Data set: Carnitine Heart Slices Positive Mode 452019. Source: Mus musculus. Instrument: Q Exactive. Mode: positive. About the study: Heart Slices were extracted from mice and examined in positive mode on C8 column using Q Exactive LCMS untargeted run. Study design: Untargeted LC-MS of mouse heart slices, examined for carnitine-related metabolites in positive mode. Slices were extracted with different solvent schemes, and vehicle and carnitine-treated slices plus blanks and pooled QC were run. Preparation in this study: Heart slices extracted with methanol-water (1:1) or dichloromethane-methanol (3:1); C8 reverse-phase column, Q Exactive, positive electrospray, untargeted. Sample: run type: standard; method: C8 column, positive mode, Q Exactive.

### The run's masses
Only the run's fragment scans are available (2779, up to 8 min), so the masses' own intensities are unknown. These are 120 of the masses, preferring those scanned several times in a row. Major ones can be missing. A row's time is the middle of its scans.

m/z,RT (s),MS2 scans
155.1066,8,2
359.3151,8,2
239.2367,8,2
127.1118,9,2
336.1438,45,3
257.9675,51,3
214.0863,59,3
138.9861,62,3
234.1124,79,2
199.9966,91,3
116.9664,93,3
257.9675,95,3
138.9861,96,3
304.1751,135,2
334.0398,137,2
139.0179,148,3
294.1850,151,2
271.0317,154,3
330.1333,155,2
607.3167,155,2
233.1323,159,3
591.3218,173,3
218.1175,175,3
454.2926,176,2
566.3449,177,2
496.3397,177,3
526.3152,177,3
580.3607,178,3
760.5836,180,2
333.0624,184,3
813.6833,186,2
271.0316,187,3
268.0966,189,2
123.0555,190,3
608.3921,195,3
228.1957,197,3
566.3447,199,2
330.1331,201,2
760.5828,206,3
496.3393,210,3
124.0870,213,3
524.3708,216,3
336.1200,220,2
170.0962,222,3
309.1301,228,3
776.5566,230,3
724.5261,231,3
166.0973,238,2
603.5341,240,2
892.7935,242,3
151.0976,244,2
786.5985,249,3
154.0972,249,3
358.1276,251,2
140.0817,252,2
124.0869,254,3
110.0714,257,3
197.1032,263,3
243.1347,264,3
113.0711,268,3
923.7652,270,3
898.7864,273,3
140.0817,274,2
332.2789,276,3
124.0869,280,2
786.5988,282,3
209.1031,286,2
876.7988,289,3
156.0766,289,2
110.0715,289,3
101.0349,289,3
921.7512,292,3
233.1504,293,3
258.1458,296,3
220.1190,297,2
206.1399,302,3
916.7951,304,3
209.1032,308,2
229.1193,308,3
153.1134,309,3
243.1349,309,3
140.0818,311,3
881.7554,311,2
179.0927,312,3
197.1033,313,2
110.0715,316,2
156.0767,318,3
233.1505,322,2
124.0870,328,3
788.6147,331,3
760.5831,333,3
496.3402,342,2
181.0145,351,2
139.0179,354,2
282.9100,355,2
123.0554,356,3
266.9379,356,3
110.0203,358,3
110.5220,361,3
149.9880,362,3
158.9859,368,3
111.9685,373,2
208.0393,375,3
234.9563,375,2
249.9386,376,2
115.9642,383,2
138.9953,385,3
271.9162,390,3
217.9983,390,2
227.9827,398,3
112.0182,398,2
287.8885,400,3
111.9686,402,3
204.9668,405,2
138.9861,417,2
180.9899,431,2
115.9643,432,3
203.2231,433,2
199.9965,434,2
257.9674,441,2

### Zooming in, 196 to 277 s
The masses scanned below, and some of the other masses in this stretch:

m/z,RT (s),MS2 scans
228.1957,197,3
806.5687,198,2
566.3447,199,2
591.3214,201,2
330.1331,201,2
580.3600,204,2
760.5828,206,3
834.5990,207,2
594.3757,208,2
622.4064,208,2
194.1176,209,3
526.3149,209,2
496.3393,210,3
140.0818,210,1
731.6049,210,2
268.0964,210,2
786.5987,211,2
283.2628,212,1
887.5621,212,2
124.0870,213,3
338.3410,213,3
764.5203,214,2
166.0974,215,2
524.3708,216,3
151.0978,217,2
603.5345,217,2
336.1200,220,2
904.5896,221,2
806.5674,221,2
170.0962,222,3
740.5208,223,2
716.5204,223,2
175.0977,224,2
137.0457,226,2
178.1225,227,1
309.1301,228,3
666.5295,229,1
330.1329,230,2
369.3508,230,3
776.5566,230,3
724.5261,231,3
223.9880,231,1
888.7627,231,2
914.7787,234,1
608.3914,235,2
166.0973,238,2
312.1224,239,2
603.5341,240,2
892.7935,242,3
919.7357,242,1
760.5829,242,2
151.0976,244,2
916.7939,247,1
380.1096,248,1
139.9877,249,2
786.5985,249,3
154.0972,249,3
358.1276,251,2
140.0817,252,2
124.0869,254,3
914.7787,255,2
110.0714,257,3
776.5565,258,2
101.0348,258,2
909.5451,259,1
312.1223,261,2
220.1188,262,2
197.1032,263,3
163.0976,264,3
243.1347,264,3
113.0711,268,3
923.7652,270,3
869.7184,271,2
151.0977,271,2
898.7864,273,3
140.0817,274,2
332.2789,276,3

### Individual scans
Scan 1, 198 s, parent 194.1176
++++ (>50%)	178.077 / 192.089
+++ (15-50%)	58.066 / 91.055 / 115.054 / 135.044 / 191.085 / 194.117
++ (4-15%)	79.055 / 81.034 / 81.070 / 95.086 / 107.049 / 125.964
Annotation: Best ion formula, uncertain: C11H16NO2+.

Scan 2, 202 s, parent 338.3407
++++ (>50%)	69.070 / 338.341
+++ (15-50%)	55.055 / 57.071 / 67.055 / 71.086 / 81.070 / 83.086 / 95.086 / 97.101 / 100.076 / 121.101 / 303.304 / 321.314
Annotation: Likely formula C22H43NO ([M+H]+, ion C22H44NO+). (p = 0.93). Class: Fatty Acyls.
Peaks:
338.341 = C22H44NO+ precursor
121.101 = C9H13+
100.076 = C5H10NO+
97.101 = C7H13+
95.086 = C7H11+
83.086 = C6H11+
81.070 = C6H9+
71.086 = C5H11+
69.070 = C5H9+
67.055 = C5H7+
57.071 = C4H9+
55.055 = C4H7+

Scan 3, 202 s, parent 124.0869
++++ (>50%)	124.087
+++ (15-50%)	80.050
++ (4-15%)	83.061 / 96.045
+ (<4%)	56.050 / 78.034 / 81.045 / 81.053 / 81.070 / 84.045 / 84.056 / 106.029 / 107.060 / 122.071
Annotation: Ion formula C6H10N3+; adduct and structure open. (p = 1.00).
Peaks:
124.087 = C6H10N3+ precursor
107.060 = C6H7N2+ (NH3 lost)
84.056 = C3H6N3+ (C3H4 lost)
83.061 = C4H7N2+ (C2H3N lost)
81.045 = C4H5N2+ (C2H5N lost)
80.050 = C5H6N+ (CH4N2 lost)
78.034 = C5H4N+ (CH6N2 lost)

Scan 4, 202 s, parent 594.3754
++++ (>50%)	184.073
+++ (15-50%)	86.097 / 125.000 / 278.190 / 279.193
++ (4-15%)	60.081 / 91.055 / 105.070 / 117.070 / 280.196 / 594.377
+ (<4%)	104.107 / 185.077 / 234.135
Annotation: Likely the lipid PC 21:1;O (C29H57NO9P, [M]+). (p = 0.80).
Peaks:
594.377 = C29H57NO9P+ precursor
278.190 = C13H29NO3P+
184.073 = C5H15NO4P+
125.000 = C2H6O4P+
117.070 = C9H9+
105.070 = C8H9+
91.055 = C7H7+
86.097 = C5H12N+
60.081 = C3H10N+

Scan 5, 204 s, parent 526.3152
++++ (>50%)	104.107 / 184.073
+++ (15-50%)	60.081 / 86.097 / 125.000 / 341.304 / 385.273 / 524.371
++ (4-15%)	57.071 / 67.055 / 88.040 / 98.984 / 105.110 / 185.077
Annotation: Likely the lipid LPS 18:0 (C24H48NO9P, [M+H]+). (p = 0.85).
Peaks:
385.273 = C18H42O6P+ (C6H7NO3 lost)
184.073 = C5H15NO4P+
125.000 = C2H6O4P+
104.107 = C5H14NO+
98.984 = H4O4P+
88.040 = C3H6NO2+
86.097 = C5H12N+
67.055 = C5H7+
60.081 = C3H10N+
57.071 = C4H9+

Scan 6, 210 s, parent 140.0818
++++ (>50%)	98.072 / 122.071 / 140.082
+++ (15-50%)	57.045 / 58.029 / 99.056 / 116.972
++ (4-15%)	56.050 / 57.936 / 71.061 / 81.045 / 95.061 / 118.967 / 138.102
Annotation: Likely formula C6H9N3O ([M+H]+, ion C6H10N3O+). (p = 0.85).
Peaks:
140.082 = C6H10N3O+ precursor
122.071 = C6H8N3+ (H2O lost)
99.056 = C4H7N2O+ (C2H3N lost)
98.072 = C4H8N3+ (C2H2O lost)
95.061 = C5H7N2+ (CH3NO lost)
81.045 = C4H5N2+ (C2H5NO lost)
71.061 = C3H7N2+ (C3H3NO lost)
58.029 = C2H4NO+ (C4H6N2 lost)
57.045 = C2H5N2+ (C4H5NO lost)
56.050 = C3H6N+ (C3H4N2O lost)

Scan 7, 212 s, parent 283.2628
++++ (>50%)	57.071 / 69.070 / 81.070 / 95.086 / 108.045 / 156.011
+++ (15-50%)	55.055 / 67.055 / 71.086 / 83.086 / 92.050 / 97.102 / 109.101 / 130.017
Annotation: Likely formula C18H34O2 ([M+H]+, ion C18H35O2+). (p = 0.72).
Peaks:
109.101 = C8H13+ (C10H22O2 lost)
97.102 = C7H13+ (C11H22O2 lost)
95.086 = C7H11+ (C11H24O2 lost)
83.086 = C6H11+
81.070 = C6H9+
71.086 = C5H11+
69.070 = C5H9+
67.055 = C5H7+
57.071 = C4H9+
55.055 = C4H7+

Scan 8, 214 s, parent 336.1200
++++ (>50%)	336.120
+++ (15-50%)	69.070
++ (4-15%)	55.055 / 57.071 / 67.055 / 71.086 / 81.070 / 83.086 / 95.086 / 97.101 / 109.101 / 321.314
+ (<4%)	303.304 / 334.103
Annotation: Tentatively Coumarin 314, CCOC(=O)c1cc2cc3c4c(c2oc1=O)CCCN4CCC3 (C18H19NO4, [M+Na]+). Another ion of the same compound would help confirm this. (p = 0.67).
Peaks:
336.120 = C18H19NNaO4+ precursor
109.101 = C8H13+
97.101 = C7H13+
95.086 = C7H11+
83.086 = C6H11+
81.070 = C6H9+
71.086 = C5H11+
69.070 = C5H9+
67.055 = C5H7+
57.071 = C4H9+
55.055 = C4H7+

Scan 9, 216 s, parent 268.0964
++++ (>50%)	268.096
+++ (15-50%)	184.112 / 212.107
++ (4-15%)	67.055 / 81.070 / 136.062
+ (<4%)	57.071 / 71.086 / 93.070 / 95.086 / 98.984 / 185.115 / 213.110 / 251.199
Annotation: Best ion formula, uncertain: C16H14NO3+. Possibly formed in the source. (p = 0.88).
Peaks:
268.096 = C16H14NO3+ precursor
212.107 = C14H14NO+ (C2O2 lost)
184.112 = C13H14N+ (C3O3 lost)
93.070 = C7H9+ (C9H5NO3 lost)
81.070 = C6H9+ (C10H5NO3 lost)
67.055 = C5H7+

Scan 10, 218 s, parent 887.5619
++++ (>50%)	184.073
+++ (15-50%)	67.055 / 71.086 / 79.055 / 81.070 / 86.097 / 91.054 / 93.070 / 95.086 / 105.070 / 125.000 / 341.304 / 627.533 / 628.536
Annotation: By mass alone: 105.070 C8H9+, 95.086 C7H11+, 93.070 C7H9+, 91.054 C7H7+, 86.097 C5H12N+, 81.070 C6H9+, 79.055 C6H7+, 71.086 C5H11+, 67.055 C5H7+. Often a marker: 91.054 (benzyl or tropylium); isomers are possible.

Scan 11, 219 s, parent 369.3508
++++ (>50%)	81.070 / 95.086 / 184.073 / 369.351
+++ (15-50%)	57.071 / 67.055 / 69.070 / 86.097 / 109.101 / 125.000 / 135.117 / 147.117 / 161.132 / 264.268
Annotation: By mass alone: 147.117 C11H15+, 135.117 C10H15+, 109.101 C8H13+, 95.086 C7H11+, 86.097 C5H12N+, 81.070 C6H9+, 69.070 C5H9+, 67.055 C5H7+, 57.071 C4H9+.

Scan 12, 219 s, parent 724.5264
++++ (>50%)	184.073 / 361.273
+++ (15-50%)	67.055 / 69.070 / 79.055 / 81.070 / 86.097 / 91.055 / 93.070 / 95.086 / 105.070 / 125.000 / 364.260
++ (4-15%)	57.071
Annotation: Best ion formula, uncertain: C41H75NO7P+. (p = 0.69).
Peaks:
364.260 = C22H36O4+•
184.073 = C5H15NO4P+
125.000 = C2H6O4P+
105.070 = C8H9+
95.086 = C7H11+
93.070 = C7H9+
91.055 = C7H7+
86.097 = C5H12N+
81.070 = C6H9+
79.055 = C6H7+
69.070 = C5H9+
67.055 = C5H7+
57.071 = C4H9+

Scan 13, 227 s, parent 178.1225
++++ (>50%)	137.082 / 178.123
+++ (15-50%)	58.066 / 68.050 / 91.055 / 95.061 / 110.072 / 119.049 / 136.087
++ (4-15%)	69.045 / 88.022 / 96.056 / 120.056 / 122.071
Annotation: Ion formula C11H16NO+; adduct and structure open.

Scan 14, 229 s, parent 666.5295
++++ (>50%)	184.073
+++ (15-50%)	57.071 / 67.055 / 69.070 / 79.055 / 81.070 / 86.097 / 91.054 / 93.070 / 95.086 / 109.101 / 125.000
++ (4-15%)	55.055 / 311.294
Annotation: By mass alone: 109.101 C8H13+, 95.086 C7H11+, 93.070 C7H9+, 91.054 C7H7+, 86.097 C5H12N+, 81.070 C6H9+, 79.055 C6H7+, 69.070 C5H9+, 67.055 C5H7+, 57.071 C4H9+, 55.055 C4H7+. Often a marker: 91.054 (benzyl or tropylium); isomers are possible.

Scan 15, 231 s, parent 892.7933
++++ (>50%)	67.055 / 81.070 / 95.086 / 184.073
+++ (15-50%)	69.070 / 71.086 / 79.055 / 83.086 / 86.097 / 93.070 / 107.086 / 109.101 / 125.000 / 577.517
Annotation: By mass alone: 109.101 C8H13+, 107.086 C8H11+, 95.086 C7H11+, 93.070 C7H9+, 86.097 C5H12N+, 83.086 C6H11+, 81.070 C6H9+, 79.055 C6H7+, 71.086 C5H11+, 69.070 C5H9+, 67.055 C5H7+.

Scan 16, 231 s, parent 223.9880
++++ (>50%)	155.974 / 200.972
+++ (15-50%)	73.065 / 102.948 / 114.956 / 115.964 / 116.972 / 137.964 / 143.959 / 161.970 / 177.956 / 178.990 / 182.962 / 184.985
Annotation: Reads as inorganic or metal-containing ion. This scan alone may not settle the call. (p = 0.78)

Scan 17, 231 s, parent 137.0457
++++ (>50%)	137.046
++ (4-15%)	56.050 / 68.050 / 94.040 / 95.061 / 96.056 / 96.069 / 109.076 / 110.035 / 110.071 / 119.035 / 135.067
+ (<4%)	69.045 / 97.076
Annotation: Likely formula C5H4N4O ([M+H]+, ion C5H5N4O+).

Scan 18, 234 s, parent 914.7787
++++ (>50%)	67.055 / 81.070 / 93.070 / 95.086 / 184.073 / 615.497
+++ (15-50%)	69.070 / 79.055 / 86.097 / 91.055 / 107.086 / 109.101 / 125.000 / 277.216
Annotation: By mass alone: 109.101 C8H13+, 107.086 C8H11+, 95.086 C7H11+, 93.070 C7H9+, 91.055 C7H7+, 86.097 C5H12N+, 81.070 C6H9+, 79.055 C6H7+, 69.070 C5H9+, 67.055 C5H7+. Often a marker: 91.055 (benzyl or tropylium); isomers are possible.

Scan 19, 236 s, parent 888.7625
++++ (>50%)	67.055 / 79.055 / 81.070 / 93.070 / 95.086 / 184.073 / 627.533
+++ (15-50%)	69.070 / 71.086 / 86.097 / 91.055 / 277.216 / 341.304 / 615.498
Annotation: By mass alone: 95.086 C7H11+, 93.070 C7H9+, 91.055 C7H7+, 86.097 C5H12N+, 81.070 C6H9+, 79.055 C6H7+, 71.086 C5H11+, 69.070 C5H9+, 67.055 C5H7+. Often a marker: 91.055 (benzyl or tropylium); isomers are possible.

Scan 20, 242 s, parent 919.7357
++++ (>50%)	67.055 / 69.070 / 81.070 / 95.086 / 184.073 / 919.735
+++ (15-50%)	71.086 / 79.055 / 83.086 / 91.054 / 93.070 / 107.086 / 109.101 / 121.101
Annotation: By mass alone: 121.101 C9H13+, 109.101 C8H13+, 107.086 C8H11+, 95.086 C7H11+, 93.070 C7H9+, 91.054 C7H7+, 83.086 C6H11+, 81.070 C6H9+, 79.055 C6H7+, 71.086 C5H11+, 69.070 C5H9+, 67.055 C5H7+. Often a marker: 91.054 (benzyl or tropylium); isomers are possible.

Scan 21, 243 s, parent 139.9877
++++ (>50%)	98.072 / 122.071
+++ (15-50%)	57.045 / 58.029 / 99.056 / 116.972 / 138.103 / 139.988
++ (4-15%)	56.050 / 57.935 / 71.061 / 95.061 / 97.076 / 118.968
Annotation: No annotation.

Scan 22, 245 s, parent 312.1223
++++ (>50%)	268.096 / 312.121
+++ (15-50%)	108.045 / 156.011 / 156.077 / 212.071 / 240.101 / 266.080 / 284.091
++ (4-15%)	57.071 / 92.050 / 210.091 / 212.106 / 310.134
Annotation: Neutral losses: C2H4 to 284.091, C2H6O to 266.080. By mass alone: 156.077 C6H10N3O2+, 108.045 C6H6NO+, 92.050 C6H6N+, 57.071 C4H9+. Candidate ion formulas, none certain: C10H22N3O6S+ 0.47.

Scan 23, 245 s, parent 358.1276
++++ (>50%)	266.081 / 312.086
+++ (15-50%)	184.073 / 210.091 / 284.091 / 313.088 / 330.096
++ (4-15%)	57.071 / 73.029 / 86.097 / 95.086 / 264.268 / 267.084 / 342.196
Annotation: Likely formula C19H19NO6 ([M+H]+, ion C19H20NO6+). (p = 0.83).
Peaks:
312.086 = C17H14NO5+ (C2H6O lost)
284.091 = C16H14NO4+ (C3H6O2 lost)
210.091 = C14H12NO+ (C5H8O5 lost)
95.086 = C7H11+
86.097 = C5H12N+
73.029 = C3H5O2+
57.071 = C4H9+

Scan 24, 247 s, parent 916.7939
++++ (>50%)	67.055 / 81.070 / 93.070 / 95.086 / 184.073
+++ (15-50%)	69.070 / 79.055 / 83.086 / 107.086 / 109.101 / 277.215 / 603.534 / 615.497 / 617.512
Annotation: By mass alone: 109.101 C8H13+, 107.086 C8H11+, 95.086 C7H11+, 93.070 C7H9+, 83.086 C6H11+, 81.070 C6H9+, 79.055 C6H7+, 69.070 C5H9+, 67.055 C5H7+.

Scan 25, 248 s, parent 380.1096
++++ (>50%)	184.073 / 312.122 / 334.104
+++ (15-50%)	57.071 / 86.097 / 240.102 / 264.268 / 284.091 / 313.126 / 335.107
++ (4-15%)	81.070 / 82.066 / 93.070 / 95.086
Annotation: Comes out with scan 23, and the two masses fit one molecule, C19H19NO6, as [M+H]+ there and [M+Na]+ here. Going by this scan only: By mass alone: 95.086 C7H11+, 93.070 C7H9+, 86.097 C5H12N+, 82.066 C5H8N+, 81.070 C6H9+, 57.071 C4H9+.

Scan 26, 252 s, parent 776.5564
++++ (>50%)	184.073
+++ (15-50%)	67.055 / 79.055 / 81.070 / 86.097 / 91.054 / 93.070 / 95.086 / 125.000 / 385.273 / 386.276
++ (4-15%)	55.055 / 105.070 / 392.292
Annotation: Best ion formula, uncertain: C45H79NO7P+. (p = 0.85). Class: Glycerophospholipids.
Peaks:
392.292 = C20H43NO4P+
184.073 = C5H15NO4P+
125.000 = C2H6O4P+
105.070 = C8H9+
95.086 = C7H11+
93.070 = C7H9+
91.054 = C7H7+
86.097 = C5H12N+
81.070 = C6H9+
79.055 = C6H7+
67.055 = C5H7+
55.055 = C4H7+

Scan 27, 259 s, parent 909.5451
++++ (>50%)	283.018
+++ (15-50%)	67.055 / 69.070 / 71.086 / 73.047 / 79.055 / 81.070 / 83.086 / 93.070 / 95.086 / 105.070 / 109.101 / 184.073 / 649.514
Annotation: Ion formula C47H83NaO13P+; adduct and structure open. (p = 0.91). Class: Glycerophospholipids.
Peaks:
109.101 = C8H13+
105.070 = C8H9+
95.086 = C7H11+
93.070 = C7H9+
83.086 = C6H11+
81.070 = C6H9+
79.055 = C6H7+
71.086 = C5H11+
69.070 = C5H9+
67.055 = C5H7+

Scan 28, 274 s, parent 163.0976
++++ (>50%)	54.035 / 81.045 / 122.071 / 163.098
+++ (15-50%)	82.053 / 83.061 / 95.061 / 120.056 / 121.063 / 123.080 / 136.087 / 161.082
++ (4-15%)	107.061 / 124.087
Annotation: Ion formula C8H11N4+; adduct and structure open. (p = 1.00).
Peaks:
163.098 = C8H11N4+ precursor
136.087 = C7H10N3+ (HCN lost)
124.087 = C6H10N3+ (C2HN lost)
123.080 = C6H9N3+•
122.071 = C6H8N3+ (C2H3N lost)
121.063 = C6H7N3+•
120.056 = C6H6N3+ (C2H5N lost)
107.061 = C6H7N2+ (C2H4N2 lost)
95.061 = C5H7N2+ (C3H4N2 lost)
83.061 = C4H7N2+ (C4H4N2 lost)
81.045 = C4H5N2+ (C4H6N2 lost)
54.035 = C3H4N+ (C5H7N3 lost)

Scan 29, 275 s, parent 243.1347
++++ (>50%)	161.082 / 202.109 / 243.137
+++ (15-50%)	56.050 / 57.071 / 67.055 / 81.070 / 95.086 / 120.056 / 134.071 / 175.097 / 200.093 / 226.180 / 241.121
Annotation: Ion formula C12H15N6+; adduct and structure open. Another ion of the same compound would help confirm this. (p = 0.97).
Peaks:
243.137 = C12H15N6+ precursor
202.109 = C10H12N5+ (C2H3N lost)
200.093 = C10H10N5+ (C2H5N lost)
175.097 = C9H11N4+ (C3H4N2 lost)
161.082 = C8H9N4+ (C4H6N2 lost)
134.071 = C7H8N3+ (C5H7N3 lost)
120.056 = C6H6N3+ (C6H9N3 lost)
95.086 = C7H11+ (C5H4N6 lost)
81.070 = C6H9+ (C6H6N6 lost)
67.055 = C5H7+ (C7H8N6 lost)
57.071 = C4H9+ (C8H6N6 lost)
56.050 = C3H6N+ (C9H9N5 lost)

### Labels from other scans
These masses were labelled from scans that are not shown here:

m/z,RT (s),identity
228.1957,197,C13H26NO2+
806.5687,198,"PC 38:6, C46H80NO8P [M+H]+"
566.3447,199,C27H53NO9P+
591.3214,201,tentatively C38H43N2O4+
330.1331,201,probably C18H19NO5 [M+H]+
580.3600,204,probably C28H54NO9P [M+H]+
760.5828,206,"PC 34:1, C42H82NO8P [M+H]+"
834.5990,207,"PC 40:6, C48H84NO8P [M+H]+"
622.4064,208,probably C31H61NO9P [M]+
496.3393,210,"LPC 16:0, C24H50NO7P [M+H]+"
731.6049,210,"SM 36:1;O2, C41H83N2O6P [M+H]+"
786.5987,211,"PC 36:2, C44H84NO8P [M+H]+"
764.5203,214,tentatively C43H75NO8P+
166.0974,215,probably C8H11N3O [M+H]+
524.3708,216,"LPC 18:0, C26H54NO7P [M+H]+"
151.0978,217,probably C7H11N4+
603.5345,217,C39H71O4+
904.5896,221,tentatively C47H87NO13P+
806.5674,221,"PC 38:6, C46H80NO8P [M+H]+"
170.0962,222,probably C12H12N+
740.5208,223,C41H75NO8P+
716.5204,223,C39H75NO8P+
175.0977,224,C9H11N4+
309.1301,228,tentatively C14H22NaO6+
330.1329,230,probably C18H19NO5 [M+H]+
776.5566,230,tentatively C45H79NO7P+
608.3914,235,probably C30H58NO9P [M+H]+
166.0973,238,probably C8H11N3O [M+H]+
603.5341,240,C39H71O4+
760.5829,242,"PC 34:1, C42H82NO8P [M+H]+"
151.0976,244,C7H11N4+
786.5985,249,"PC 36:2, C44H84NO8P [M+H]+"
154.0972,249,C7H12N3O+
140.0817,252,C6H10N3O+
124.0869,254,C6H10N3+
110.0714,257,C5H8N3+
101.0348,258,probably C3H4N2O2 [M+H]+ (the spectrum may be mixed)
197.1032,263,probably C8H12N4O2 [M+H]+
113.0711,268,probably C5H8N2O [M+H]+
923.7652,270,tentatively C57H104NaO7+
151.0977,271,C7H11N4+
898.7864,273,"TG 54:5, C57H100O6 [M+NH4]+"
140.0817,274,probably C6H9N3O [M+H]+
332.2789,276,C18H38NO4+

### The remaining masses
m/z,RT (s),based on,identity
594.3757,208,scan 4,"likely PC 21:1;O, C29H57NO9P [M]+"
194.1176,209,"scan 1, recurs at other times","tentatively C11H16NO2+ (perhaps background, or a peak's tail)"
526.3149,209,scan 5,"likely LPS 18:0, C24H48NO9P [M+H]+"
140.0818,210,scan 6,probably C6H9N3O [M+H]+
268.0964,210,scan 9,tentatively C16H14NO3+
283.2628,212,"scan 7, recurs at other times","probably C18H34O2 [M+H]+ (perhaps background, or a peak's tail)"
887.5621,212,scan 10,unlabelled
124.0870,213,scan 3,C6H10N3+
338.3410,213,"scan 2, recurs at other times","probably C22H43NO [M+H]+ (perhaps background, or a peak's tail)"
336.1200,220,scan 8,"tentatively Coumarin 314, C18H19NO4 [M+Na]+, usually a lab contaminant"
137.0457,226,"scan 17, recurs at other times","probably C5H4N4O [M+H]+ (perhaps background, or a peak's tail)"
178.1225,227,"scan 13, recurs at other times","probably C11H16NO+ (perhaps background, or a peak's tail)"
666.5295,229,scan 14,unlabelled
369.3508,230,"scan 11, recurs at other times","unlabelled (perhaps background, or a peak's tail)"
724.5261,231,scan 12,tentatively C41H75NO7P+
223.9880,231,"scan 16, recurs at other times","probably an inorganic or metal-containing ion (perhaps background, or a peak's tail)"
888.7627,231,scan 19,unlabelled
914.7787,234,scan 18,unlabelled
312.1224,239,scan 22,unlabelled
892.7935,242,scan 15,unlabelled
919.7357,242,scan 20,unlabelled
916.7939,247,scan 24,unlabelled
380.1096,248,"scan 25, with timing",probably [M+Na]+ of the molecule that gives 358.1276 (C19H19NO6)
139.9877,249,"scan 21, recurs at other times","unlabelled (perhaps background, or a peak's tail)"
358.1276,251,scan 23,probably C19H19NO6 [M+H]+
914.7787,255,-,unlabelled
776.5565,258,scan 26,tentatively C45H79NO7P+
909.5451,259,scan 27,C47H83NaO13P+
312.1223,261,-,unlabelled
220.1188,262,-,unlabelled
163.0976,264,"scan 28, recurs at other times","C8H11N4+ (perhaps background, or a peak's tail)"
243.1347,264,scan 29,probably C12H15N6+
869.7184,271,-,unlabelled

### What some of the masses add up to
- At 251 s, 2 masses probably come from one molecule, C19H19NO6: 358.1276 [M+H]+ and 380.1096 [M+Na]+.